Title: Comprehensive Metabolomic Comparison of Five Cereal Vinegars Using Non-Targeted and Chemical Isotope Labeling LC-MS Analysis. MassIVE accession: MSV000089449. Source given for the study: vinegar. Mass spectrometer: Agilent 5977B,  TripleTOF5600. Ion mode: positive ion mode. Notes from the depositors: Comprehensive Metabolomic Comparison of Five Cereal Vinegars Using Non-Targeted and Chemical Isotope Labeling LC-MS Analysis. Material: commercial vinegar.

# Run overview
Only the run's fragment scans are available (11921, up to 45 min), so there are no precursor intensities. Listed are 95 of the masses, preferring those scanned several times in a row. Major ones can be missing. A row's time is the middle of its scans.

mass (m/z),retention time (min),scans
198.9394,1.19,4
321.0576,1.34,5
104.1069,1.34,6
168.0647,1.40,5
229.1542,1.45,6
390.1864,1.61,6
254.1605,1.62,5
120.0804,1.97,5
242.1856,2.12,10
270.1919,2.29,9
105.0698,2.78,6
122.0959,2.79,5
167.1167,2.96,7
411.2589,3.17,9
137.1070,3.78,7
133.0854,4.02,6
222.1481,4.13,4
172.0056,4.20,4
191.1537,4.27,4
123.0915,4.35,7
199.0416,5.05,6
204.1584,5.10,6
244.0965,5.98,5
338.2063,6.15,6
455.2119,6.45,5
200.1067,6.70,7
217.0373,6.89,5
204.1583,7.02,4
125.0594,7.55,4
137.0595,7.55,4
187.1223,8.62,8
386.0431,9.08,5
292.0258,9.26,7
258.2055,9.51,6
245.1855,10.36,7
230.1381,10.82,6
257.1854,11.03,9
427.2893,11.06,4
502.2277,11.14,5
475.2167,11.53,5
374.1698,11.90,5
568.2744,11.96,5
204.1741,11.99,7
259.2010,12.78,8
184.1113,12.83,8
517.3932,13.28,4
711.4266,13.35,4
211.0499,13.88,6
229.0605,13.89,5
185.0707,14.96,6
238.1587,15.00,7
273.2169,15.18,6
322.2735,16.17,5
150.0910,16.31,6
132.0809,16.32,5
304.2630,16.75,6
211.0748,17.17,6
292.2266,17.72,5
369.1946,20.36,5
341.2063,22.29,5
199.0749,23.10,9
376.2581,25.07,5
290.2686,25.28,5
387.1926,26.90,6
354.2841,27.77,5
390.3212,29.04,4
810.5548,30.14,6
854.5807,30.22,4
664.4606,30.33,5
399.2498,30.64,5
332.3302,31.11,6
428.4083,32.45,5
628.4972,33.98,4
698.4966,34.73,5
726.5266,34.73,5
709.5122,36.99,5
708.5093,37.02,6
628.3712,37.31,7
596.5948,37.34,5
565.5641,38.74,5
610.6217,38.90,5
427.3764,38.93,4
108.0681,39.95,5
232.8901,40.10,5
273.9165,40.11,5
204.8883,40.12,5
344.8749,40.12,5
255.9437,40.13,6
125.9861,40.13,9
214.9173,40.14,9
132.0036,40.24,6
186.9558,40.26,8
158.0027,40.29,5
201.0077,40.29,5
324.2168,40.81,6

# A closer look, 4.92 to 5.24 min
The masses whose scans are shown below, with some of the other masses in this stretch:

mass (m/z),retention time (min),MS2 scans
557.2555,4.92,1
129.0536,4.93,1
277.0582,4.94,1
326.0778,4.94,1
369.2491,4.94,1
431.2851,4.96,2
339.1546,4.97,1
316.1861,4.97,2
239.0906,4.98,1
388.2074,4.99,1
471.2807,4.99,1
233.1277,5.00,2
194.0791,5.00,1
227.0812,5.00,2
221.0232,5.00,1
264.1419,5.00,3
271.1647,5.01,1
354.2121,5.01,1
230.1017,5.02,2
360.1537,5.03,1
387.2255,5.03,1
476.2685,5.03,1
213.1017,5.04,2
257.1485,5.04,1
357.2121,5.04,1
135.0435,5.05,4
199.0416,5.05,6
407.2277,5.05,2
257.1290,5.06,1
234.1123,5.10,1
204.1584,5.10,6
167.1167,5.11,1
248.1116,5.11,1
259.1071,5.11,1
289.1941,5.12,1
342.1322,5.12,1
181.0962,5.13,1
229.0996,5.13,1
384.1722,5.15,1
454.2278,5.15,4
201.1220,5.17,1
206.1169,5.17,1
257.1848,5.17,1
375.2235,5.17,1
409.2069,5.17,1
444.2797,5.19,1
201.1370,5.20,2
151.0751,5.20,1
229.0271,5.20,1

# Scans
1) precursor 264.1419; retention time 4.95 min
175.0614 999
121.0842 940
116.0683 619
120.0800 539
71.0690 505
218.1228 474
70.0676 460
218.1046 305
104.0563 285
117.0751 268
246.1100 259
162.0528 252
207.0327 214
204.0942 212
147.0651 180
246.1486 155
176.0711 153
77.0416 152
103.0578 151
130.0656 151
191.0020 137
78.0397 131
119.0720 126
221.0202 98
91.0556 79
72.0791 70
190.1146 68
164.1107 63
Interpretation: Fragments with one fitting formula: 130.0656 C9H8N+. Often a marker: 130.0656 (indole methylene); isomers are possible.

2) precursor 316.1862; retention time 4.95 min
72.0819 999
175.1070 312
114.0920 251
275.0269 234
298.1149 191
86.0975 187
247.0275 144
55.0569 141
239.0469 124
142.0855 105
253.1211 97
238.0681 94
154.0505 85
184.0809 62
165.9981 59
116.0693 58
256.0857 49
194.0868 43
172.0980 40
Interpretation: Ion formula probably C14H26N3O5+.

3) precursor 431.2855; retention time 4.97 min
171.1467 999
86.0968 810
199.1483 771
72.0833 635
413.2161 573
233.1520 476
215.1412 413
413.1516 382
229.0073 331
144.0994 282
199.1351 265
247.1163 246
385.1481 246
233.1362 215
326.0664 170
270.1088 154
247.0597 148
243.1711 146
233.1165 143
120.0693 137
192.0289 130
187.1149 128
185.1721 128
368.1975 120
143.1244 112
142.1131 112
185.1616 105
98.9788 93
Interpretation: Fragments with one fitting formula: 86.0968 C5H12N+. Often a marker: 86.0968 (leucine or isoleucine immonium); isomers are possible.

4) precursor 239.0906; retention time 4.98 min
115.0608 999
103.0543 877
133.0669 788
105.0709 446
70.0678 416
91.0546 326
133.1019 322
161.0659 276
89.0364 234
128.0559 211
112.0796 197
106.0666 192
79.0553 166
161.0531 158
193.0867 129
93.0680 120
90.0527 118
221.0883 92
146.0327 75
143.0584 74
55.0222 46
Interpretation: Neutral losses: CH2O2 to 193.0867. Fragments with one fitting formula: 133.1019 C10H13+, 105.0709 C8H9+, 103.0543 C8H7+, 91.0546 C7H7+, 79.0553 C6H7+. Often a marker: 91.0546 (benzyl or tropylium); isomers are possible.

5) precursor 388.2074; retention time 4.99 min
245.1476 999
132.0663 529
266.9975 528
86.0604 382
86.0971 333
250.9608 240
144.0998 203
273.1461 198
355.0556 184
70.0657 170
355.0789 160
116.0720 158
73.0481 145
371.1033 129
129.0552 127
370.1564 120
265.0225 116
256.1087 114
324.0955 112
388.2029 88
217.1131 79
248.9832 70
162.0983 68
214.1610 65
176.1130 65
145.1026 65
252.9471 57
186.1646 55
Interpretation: Fragment formulas: 273.1461 C12H21N2O5+, 132.0663 C5H10NO3+, 86.0971 C5H12N+, 86.0604 C4H8NO+. Ion formula probably C17H30N3O7+.

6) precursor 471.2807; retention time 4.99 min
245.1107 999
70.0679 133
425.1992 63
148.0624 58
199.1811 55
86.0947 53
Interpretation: Ion formula probably C22H39N4O7+. This spectrum alone may not be enough to confirm it.

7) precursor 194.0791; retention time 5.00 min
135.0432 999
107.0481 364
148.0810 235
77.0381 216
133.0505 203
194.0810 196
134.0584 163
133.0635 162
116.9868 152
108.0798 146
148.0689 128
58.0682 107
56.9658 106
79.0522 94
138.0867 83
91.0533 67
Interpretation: Neutral losses: C2H4O2 to 134.0584, C3H2O3 to 108.0798. Ion formula probably C10H12NO3+. This spectrum alone may not be enough to confirm it.

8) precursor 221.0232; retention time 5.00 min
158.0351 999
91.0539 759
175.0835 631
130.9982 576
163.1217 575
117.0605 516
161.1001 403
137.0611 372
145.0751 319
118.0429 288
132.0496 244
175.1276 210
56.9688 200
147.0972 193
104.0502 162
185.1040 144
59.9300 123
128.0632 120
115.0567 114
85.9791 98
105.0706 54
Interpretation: Ion formula probably C9H10NaO3S+. Another ion of the same compound would help confirm this. Much of the strong signal is not assigned to this ion.

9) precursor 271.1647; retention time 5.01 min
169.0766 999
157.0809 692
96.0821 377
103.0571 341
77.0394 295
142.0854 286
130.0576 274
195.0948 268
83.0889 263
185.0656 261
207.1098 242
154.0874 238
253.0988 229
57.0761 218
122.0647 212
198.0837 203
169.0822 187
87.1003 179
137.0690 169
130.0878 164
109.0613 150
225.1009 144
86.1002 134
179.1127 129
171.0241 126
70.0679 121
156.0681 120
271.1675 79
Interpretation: Fragments with one fitting formula: 154.0874 C8H12NO2+, 77.0394 C6H5+.

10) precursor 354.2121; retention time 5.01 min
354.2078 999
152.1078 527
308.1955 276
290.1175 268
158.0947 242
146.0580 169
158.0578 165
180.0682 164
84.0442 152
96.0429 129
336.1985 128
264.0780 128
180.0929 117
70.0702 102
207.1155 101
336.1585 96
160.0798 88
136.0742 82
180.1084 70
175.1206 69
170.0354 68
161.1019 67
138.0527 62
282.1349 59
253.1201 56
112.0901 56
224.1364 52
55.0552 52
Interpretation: Fragments with one fitting formula: 152.1078 C9H14NO+, 84.0442 C4H6NO+, 55.0552 C4H7+. Often a marker: 84.0442 (glutamate or glutamine fragment); isomers are possible.

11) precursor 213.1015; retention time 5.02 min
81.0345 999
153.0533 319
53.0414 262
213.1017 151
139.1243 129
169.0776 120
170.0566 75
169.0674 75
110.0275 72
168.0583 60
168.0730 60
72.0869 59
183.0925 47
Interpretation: Fragment formulas: 183.0925 C12H11N2+, 81.0345 C5H5O+. Ion formula probably C13H13N2O+.

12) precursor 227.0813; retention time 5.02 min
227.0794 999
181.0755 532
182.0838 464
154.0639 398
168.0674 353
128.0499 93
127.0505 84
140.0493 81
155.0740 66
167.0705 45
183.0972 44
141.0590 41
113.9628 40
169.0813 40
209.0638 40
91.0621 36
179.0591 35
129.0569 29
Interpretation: Neutral losses: CH2O2 to 181.0755. Fragments with one fitting formula: 128.0499 C9H6N+.

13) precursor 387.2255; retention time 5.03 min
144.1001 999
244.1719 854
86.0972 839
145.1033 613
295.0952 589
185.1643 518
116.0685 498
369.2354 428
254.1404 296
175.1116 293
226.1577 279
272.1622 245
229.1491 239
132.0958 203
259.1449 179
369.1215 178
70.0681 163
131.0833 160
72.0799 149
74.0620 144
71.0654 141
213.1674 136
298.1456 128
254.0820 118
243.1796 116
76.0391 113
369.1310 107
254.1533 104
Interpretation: Fragments with one fitting formula: 86.0972 C5H12N+, 76.0391 C2H6NO2+, 72.0799 C4H10N+. Often a marker: 86.0972 (leucine or isoleucine immonium); isomers are possible.

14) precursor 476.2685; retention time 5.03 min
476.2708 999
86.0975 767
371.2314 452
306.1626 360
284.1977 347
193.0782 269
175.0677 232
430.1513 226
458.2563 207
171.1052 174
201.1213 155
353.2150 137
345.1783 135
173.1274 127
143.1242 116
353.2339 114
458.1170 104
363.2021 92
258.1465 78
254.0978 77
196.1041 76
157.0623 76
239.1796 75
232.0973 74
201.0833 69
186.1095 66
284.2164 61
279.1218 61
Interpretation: Fragments: 371.2314 C17H31N4O5+, 284.1977 C14H26N3O3+, 86.0975 C5H12N+. Ion formula probably C20H38N5O8+.
Candidates for C20H37N5O8 [M+H]+, with the chance of each:
CCC(C)C(N)C(=O)NC(CC(C)C)C(=O)NCC(=O)NC(CO)C(=O)NC(CO)C(=O)O: 0.13
CCC(C)C(NC(=O)CNC(=O)C(N)CC(C)C)C(=O)NC(CO)C(=O)NC(CO)C(=O)O (in silico): 0.05
CCC(C)C(N)C(=O)NCC(=O)NC(CC(C)C)C(=O)NC(CO)C(=O)NC(CO)C(=O)O (in silico): 0.03
none of these: 0.79

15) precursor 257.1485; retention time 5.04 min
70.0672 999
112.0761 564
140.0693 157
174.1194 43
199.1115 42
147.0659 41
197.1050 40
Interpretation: Assigned product ions: 147.0659 C6H11O4+, 112.0761 C6H10NO+. Ion formula probably C12H21N2O4+.

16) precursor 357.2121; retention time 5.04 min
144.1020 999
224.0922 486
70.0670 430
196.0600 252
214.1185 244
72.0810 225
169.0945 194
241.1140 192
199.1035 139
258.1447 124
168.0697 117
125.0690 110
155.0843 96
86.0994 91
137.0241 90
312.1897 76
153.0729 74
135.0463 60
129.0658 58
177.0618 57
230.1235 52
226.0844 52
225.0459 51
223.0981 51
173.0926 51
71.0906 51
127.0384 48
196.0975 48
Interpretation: Assigned ions: 224.0922 C11H14NO4+, 214.1185 C9H16N3O3+, 196.0600 C9H10NO4+, 144.1020 C7H14NO2+. C16H29N4O5+; most likely C16H28N4O5 as [M+H]+. No structure assigned.
Candidates for C16H28N4O5 [M+H]+, with the chance of each:
CCOC(=O)C1CCCN1C(=O)C(CC(N)=O)NC(=O)C(N)C(C)C (in silico): 0.13
CC(C)CC(NC(=O)CNC(=O)C1CCCN1C(=O)C(C)N)C(=O)O: 0.03
none of these: 0.84

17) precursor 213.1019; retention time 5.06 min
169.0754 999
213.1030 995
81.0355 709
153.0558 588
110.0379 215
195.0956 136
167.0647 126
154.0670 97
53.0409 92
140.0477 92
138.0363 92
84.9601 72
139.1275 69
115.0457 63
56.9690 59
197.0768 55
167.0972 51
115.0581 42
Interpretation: Ion formula probably C13H13N2O+. Another ion of the same compound would help confirm this.

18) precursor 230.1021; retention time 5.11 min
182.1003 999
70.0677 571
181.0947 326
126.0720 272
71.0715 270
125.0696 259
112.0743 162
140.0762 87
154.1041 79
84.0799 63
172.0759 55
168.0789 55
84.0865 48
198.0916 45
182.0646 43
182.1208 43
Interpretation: Neutral losses: CH4S to 182.1003. Ion formula probably C10H17N2O2S+. The selected precursor is its M+1 isotope peak.

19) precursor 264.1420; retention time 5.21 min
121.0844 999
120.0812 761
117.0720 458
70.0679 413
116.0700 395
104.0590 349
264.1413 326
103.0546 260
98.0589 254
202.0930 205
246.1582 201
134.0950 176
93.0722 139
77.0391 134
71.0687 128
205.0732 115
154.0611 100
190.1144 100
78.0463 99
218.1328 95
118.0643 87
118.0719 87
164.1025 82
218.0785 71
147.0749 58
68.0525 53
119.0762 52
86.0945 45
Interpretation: Fragments with one fitting formula: 120.0812 C8H10N+, 116.0700 C5H10NO2+, 103.0546 C8H7+, 77.0391 C6H5+. Often a marker: 120.0812 (phenylalanine immonium); isomers are possible.

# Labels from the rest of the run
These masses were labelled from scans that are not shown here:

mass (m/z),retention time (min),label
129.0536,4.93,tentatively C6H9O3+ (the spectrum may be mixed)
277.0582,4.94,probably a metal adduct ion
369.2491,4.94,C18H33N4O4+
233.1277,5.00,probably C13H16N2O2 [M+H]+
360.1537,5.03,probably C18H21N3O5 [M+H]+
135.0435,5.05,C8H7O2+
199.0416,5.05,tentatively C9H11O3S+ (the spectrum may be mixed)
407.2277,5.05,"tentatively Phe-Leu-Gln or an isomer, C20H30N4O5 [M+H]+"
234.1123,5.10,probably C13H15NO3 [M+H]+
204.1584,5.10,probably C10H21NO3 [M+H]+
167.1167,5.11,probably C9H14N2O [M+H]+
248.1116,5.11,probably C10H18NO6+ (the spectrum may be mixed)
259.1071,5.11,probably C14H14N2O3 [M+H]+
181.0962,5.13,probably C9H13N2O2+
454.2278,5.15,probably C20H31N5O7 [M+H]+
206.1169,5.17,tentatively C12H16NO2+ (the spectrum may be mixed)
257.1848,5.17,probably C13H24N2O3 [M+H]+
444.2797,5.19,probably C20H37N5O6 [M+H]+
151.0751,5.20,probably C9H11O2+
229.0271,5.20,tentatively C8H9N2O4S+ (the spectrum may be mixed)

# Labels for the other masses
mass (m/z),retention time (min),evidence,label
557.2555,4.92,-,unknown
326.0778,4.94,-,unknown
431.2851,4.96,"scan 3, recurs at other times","unknown (perhaps background, or a peak's tail)"
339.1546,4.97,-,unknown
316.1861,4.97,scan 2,tentatively C14H26N3O5+
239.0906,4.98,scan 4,unknown
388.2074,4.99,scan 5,tentatively C17H30N3O7+
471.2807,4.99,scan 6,tentatively C22H39N4O7+
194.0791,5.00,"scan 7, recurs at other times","tentatively C10H12NO3+ (perhaps background, or a peak's tail)"
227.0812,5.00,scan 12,unknown
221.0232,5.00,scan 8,tentatively C9H10NaO3S+ (the spectrum may be mixed)
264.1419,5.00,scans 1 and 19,unknown
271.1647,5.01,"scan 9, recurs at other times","unknown (perhaps background, or a peak's tail)"
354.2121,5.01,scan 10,unknown
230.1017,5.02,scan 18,perhaps an isotope peak of C10H17N2O2S+
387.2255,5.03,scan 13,unknown
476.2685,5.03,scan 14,tentatively C20H38N5O8+
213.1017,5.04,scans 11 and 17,tentatively C13H13N2O+
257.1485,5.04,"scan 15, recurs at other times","tentatively C12H21N2O4+ (perhaps background, or a peak's tail)"
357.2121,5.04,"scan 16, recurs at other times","probably C16H28N4O5 [M+H]+ (perhaps background, or a peak's tail)"
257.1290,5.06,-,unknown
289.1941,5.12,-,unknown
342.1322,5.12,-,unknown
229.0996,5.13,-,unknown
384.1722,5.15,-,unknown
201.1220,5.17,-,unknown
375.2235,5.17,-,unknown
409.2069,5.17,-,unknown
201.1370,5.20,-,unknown